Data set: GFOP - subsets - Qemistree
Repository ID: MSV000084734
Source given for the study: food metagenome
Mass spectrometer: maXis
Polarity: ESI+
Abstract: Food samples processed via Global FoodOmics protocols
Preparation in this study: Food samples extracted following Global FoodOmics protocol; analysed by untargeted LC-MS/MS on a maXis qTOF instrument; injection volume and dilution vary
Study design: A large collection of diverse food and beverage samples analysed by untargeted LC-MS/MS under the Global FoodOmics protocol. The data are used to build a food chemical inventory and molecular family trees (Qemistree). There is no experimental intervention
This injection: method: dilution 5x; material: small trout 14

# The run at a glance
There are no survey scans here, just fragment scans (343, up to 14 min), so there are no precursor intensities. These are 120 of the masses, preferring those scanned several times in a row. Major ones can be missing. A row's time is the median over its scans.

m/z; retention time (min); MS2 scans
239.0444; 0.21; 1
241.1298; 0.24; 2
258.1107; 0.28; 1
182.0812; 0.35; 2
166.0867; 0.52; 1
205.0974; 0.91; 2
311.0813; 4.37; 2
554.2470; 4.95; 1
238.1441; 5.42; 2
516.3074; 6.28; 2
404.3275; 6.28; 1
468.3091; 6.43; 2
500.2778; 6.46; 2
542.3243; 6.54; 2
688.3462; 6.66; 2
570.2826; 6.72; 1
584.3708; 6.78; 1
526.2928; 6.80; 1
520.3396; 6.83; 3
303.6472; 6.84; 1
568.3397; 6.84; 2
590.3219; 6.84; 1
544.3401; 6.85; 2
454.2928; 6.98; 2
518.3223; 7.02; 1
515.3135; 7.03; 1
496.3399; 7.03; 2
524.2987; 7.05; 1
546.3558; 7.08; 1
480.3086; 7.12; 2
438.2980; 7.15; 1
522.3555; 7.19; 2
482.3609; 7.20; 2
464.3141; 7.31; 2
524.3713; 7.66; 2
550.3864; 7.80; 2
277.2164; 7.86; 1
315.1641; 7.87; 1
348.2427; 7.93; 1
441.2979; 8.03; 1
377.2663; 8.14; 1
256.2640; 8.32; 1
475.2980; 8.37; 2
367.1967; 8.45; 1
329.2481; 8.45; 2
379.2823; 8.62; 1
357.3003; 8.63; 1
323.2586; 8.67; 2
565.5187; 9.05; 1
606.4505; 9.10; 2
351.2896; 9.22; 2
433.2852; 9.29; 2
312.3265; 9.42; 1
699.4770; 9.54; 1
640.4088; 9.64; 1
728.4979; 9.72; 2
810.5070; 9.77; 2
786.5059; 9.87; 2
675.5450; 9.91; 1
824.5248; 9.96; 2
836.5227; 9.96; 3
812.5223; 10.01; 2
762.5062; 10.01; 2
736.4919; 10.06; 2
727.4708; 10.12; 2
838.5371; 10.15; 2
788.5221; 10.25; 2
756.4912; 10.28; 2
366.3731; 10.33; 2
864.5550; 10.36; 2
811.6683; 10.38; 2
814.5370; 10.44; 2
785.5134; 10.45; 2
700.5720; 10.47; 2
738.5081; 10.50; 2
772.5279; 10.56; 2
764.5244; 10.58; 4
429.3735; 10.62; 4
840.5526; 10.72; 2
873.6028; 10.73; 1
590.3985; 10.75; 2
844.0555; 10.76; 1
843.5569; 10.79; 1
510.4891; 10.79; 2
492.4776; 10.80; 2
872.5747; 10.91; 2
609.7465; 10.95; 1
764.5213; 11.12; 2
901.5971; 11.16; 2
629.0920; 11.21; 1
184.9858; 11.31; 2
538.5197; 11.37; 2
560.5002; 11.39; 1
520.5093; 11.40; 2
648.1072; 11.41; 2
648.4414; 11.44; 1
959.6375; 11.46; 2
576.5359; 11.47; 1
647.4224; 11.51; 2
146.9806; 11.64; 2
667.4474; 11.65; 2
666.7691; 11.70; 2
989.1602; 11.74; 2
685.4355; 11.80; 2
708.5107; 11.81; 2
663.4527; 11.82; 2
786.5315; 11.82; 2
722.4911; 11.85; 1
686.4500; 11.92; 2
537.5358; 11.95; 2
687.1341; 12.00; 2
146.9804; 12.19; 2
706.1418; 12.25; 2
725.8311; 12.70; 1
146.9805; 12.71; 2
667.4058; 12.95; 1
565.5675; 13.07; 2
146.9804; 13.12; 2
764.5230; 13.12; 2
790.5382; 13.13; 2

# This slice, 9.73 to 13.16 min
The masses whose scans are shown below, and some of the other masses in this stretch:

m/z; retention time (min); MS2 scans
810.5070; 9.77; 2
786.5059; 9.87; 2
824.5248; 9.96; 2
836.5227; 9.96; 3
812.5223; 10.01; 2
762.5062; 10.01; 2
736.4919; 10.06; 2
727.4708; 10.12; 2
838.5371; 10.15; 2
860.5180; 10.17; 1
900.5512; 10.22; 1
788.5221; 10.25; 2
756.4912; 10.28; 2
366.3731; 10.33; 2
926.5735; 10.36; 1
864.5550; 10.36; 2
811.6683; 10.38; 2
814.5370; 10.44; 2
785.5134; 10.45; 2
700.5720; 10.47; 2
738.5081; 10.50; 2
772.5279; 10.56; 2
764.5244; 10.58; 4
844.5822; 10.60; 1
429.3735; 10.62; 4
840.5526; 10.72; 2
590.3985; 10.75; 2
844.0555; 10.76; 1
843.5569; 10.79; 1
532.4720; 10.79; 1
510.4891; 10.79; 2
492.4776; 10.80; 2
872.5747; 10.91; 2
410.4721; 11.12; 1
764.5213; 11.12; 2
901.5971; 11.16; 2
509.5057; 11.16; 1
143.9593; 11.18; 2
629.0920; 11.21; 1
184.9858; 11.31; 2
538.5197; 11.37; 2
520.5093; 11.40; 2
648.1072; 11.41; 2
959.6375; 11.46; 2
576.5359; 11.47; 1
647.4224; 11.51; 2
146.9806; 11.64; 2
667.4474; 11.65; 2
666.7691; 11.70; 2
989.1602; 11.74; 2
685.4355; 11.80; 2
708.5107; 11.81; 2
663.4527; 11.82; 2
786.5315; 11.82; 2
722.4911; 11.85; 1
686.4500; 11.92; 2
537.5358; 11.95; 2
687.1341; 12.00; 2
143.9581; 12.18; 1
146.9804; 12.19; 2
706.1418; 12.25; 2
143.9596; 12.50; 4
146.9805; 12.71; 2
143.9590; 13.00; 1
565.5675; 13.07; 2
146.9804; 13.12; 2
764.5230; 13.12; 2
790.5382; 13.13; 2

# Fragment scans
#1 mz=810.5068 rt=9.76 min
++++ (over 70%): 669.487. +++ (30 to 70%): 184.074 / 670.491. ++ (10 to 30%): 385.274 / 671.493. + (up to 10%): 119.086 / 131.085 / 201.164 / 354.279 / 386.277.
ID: Ion formula C47H73NO8P+; adduct and structure open. Likely class: Glycerophospholipids.
Peak formulas, by exact mass:
  119.086 = C9H11+
  131.085 = C10H11+
  184.074 = C5H15NO4P+
  201.164 = C15H21+

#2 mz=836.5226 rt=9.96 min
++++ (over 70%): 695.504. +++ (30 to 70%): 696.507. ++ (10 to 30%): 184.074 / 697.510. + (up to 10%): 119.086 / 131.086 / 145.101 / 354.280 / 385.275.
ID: Ion formula C49H75NO8P+; adduct and structure open.

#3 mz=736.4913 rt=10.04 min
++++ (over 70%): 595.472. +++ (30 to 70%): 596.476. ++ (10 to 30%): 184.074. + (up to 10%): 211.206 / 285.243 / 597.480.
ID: Ion formula C41H71NO8P+; adduct and structure open.

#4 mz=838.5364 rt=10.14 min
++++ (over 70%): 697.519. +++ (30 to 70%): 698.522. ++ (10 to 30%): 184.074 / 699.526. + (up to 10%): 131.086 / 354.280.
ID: Ion formula C49H77NO8P+; adduct and structure open.

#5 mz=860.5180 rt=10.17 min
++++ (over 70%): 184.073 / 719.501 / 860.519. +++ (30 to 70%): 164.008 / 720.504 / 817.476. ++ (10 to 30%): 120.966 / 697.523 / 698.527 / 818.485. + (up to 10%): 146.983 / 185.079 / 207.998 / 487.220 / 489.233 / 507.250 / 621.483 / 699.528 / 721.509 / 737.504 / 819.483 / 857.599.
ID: Best ion formula, uncertain: C49H76NNaO8P+.

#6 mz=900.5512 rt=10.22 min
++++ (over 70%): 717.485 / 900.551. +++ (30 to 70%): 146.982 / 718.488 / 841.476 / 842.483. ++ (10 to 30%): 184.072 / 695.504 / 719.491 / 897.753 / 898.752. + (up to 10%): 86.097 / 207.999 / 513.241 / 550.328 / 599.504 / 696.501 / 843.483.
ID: Likely the lipid PC 44:12 (C52H80NO8P, [M+Na]+).
Peak formulas, by exact mass:
  86.097 = C5H12N+
  146.982 = C2H5NaO4P+
  207.999 = C3H8NNaO6P+
  900.551 = C52H80NNaO8P+ (precursor)

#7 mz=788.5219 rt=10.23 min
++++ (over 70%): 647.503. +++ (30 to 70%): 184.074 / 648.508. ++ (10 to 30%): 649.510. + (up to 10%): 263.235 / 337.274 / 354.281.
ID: Ion formula C45H75NO8P+; adduct and structure open. Likely class: Glycerophospholipids.
Peak formulas, by exact mass:
  184.074 = C5H15NO4P+
  337.274 = C21H37O3+
  354.281 = C24H36NO+

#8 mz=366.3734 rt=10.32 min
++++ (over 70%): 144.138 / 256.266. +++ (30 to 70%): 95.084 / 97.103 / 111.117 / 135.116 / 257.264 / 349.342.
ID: Best ion formula, uncertain: C24H48NO+.

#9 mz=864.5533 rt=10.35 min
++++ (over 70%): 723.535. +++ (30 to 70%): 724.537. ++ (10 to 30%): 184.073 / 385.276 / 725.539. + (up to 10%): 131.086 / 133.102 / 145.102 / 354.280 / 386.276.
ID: Ion formula C51H79NO8P+; adduct and structure open.

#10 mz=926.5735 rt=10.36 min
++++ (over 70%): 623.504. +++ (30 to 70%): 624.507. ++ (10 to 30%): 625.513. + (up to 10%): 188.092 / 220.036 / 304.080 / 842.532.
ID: [M+H]+ of C49H84NO13P; a weak lead is CCC=CCC=CCC=CCC=CCC=CCC=CCCC(=O)OC(COC(=O)CCCCCCCCCCCCCCC)COP(=O)(O)OCCNCC1(O)OCC(O)C(O)C1O or something close to it. Likely class: Glycerophospholipids.
Peak formulas, by exact mass:
  188.092 = C8H14NO4+
  304.080 = C8H19NO9P+

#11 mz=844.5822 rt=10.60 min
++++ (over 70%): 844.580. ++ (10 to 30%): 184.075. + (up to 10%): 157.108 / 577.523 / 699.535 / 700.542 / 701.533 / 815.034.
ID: Best ion formula, uncertain: C47H84NNaO8P+. Likely class: Glycerophospholipids. Another ion of the same compound would help confirm this.
Peak formulas, by exact mass:
  700.542 = C41H76NNaO4P+ (loss of C6H8O4)
  844.580 = C47H84NNaO8P+ (precursor)

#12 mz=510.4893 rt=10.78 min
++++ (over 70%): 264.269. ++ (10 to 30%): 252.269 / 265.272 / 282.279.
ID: Fragments are those of a ceramide. Mass fits Cer 18:1;O2/14:0, C32H63NO3, as [M+H]+.
Peak formulas, by exact mass:
  252.269 = C17H34N+
  264.269 = C18H34N+
  282.279 = C18H36NO+

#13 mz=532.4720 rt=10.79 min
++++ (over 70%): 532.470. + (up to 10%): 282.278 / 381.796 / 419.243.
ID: Appears at about the same time as scan 12, and together they fit one molecule, C32H63NO3, as [M+H]+ there and [M+Na]+ here. The ion is then C32H63NNaO3+.

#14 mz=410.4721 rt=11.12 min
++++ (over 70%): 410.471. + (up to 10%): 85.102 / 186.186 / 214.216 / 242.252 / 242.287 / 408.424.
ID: Best ion formula, uncertain: C28H60N+. A better scan would help confirm this.

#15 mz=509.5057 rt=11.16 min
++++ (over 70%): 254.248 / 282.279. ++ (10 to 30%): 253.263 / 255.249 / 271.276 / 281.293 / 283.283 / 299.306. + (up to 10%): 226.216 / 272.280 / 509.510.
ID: [M+H]+ of C32H64N2O2; a weak lead is N-[2-(tetradecanoylamino)ethyl]hexadecanamide, CCCCCCCCCCCCCCCC(=O)NCCNC(=O)CCCCCCCCCCCCC or something close to it. Likely class: Fatty Acyls.
Peak formulas, by exact mass:
  254.248 = C16H32NO+
  271.276 = C16H35N2O+
  282.279 = C18H36NO+
  299.306 = C18H39N2O+
  509.510 = C32H65N2O2+ (precursor)

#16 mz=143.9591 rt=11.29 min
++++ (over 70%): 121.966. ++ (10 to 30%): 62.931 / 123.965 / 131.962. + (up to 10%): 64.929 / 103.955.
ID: Likely inorganic or metal-containing ion.

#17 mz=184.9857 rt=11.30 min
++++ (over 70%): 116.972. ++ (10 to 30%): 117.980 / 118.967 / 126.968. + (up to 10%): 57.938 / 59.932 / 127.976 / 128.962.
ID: Likely inorganic or metal-containing ion.

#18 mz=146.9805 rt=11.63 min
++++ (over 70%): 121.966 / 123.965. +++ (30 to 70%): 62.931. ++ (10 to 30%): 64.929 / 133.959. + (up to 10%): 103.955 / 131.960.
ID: Likely inorganic or metal-containing ion.

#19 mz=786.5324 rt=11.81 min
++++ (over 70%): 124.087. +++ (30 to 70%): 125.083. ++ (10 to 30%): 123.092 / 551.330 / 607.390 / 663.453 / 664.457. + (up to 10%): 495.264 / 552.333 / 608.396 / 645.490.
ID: By mass alone: 124.087 C6H10N3+, 123.092 C7H11N2+. Formula: undetermined. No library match.

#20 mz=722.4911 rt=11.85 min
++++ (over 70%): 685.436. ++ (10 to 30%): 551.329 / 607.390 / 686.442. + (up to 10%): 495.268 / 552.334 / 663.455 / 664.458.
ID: Formula: undetermined. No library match.

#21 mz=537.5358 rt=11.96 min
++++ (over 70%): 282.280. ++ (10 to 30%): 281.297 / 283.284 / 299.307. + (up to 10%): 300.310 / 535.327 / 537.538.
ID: [M+H]+ of C34H68N2O2; a weak lead is N-[2-(hexadecanoylamino)ethyl]hexadecanamide, CCCCCCCCCCCCCCCC(=O)NCCNC(=O)CCCCCCCCCCCCCCC or something close to it. Likely class: Fatty Acyls.
Peak formulas, by exact mass:
  281.297 = C18H37N2+
  282.280 = C18H36NO+
  299.307 = C18H39N2O+
  537.538 = C34H69N2O2+ (precursor)

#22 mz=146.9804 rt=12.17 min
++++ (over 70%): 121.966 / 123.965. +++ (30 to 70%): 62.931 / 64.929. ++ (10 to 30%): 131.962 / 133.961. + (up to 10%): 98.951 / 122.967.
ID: Likely inorganic or metal-containing ion.

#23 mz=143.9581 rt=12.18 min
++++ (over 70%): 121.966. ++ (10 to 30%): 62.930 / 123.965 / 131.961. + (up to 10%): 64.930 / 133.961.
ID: Likely inorganic or metal-containing ion.

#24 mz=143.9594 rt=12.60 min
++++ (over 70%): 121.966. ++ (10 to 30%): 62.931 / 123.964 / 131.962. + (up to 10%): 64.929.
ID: Likely inorganic or metal-containing ion.

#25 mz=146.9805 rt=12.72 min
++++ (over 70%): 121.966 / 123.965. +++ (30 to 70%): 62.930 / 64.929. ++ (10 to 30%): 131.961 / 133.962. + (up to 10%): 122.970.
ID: Likely inorganic or metal-containing ion.

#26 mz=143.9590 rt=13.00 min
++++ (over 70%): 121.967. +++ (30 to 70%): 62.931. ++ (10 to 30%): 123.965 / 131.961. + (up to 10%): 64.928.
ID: Likely inorganic or metal-containing ion.

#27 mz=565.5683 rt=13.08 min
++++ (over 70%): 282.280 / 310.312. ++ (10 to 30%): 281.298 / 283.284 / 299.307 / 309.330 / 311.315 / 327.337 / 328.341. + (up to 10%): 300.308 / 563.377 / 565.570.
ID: [M+H]+ of C36H72N2O2; a weak lead is N-[2-(hexadecanoylamino)ethyl]octadecanamide, CCCCCCCCCCCCCCCCCC(=O)NCCNC(=O)CCCCCCCCCCCCCCC or something close to it. Likely class: Fatty Acyls.
Peak formulas, by exact mass:
  282.280 = C18H36NO+
  299.307 = C18H39N2O+
  310.312 = C20H40NO+
  327.337 = C20H43N2O+
  565.570 = C36H73N2O2+ (precursor)

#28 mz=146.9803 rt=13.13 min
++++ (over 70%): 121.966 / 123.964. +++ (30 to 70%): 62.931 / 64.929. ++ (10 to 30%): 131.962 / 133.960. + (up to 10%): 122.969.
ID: Likely inorganic or metal-containing ion.

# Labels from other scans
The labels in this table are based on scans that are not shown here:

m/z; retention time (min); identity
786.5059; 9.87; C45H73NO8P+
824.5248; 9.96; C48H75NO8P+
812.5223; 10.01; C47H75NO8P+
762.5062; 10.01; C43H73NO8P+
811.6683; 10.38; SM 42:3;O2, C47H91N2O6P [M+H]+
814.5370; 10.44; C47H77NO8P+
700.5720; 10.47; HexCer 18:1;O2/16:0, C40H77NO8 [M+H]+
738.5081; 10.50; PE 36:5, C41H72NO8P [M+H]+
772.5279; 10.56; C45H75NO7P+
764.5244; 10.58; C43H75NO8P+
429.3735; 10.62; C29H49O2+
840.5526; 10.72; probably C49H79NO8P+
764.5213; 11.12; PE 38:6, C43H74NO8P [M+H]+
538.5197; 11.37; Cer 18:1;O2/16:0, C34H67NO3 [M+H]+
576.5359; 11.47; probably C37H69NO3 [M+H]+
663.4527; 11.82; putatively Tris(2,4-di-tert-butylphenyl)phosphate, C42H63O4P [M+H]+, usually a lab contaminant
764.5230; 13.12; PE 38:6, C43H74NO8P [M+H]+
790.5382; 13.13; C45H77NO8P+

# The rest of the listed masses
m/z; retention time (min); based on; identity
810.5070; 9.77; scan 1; C47H73NO8P+
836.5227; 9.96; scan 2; probably C49H75NO8P+
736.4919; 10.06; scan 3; probably C41H71NO8P+
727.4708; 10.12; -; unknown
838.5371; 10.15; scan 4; probably C49H77NO8P+
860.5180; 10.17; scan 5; tentatively C49H76NNaO8P+
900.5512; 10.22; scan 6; likely PC 44:12, C52H80NO8P [M+Na]+
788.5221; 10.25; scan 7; C45H75NO8P+
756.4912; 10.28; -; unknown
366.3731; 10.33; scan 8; tentatively C24H48NO+
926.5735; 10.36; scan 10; tentatively CCC=CCC=CCC=CCC=CCC=CCC=CCCC(=O)OC(COC(=O)CCCCCCCCCCCCCCC)COP(=O)(O)OCCNCC1(O)OCC(O)C(O)C1O or an isomer, C49H84NO13P [M+H]+
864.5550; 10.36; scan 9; probably C51H79NO8P+
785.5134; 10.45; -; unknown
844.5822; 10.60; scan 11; tentatively C47H84NNaO8P+
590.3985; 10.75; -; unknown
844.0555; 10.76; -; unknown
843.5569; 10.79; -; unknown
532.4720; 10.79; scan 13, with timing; probably [M+Na]+ of the molecule that gives 510.4891 (Cer 18:1;O2/14:0)
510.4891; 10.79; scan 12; Cer 18:1;O2/14:0, C32H63NO3 [M+H]+
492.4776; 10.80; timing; probably [M+H-H2O]+ of the molecule that gives 510.4891 (Cer 18:1;O2/14:0)
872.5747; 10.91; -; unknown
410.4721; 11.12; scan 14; tentatively C28H60N+
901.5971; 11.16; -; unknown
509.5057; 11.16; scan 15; tentatively N-[2-(tetradecanoylamino)ethyl]hexadecanamide or an isomer, C32H64N2O2 [M+H]+, usually a lab contaminant
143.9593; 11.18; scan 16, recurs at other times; probably an inorganic or metal-containing ion (perhaps background, or a peak's tail)
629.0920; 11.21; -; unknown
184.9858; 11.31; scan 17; probably an inorganic or metal-containing ion
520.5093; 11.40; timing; probably [M+H-H2O]+ of the molecule that gives 538.5197 (Cer 18:1;O2/16:0)
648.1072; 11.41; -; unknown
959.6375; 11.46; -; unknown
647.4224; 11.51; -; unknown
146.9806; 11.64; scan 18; probably an inorganic or metal-containing ion
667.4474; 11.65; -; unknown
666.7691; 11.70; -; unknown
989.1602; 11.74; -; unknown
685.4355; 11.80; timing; probably [M+Na]+ of the molecule that gives 663.4527 (putatively Tris(2,4-di-tert-butylphenyl)phosphate), usually a lab contaminant
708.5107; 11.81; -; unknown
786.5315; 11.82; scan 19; unknown
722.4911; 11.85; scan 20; unknown
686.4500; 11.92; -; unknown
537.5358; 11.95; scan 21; tentatively N-[2-(hexadecanoylamino)ethyl]hexadecanamide or an isomer, C34H68N2O2 [M+H]+, usually a lab contaminant
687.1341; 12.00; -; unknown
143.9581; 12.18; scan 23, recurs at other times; probably an inorganic or metal-containing ion (perhaps background, or a peak's tail)
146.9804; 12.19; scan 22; probably an inorganic or metal-containing ion
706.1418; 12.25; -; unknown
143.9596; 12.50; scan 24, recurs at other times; probably an inorganic or metal-containing ion (perhaps background, or a peak's tail)
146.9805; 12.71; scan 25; probably an inorganic or metal-containing ion
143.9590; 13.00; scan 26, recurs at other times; probably an inorganic or metal-containing ion (perhaps background, or a peak's tail)
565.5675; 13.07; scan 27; tentatively N-[2-(hexadecanoylamino)ethyl]octadecanamide or an isomer, C36H72N2O2 [M+H]+, usually a lab contaminant
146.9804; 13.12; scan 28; probably an inorganic or metal-containing ion

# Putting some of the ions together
- At 10.79 min, 3 masses probably come from one molecule, Cer 18:1;O2/14:0 (C32H63NO3): 510.4891 [M+H]+, 532.4720 [M+Na]+ and 492.4776 [M+H-H2O]+.
- At 11.37 min, 2 masses probably come from one molecule, Cer 18:1;O2/16:0 (C34H67NO3): 538.5197 [M+H]+ and 520.5093 [M+H-H2O]+.
- At 11.82 min, 2 masses probably come from one molecule, putatively Tris(2,4-di-tert-butylphenyl)phosphate (C42H63O4P), usually a lab contaminant: 663.4527 [M+H]+ and 685.4355 [M+Na]+.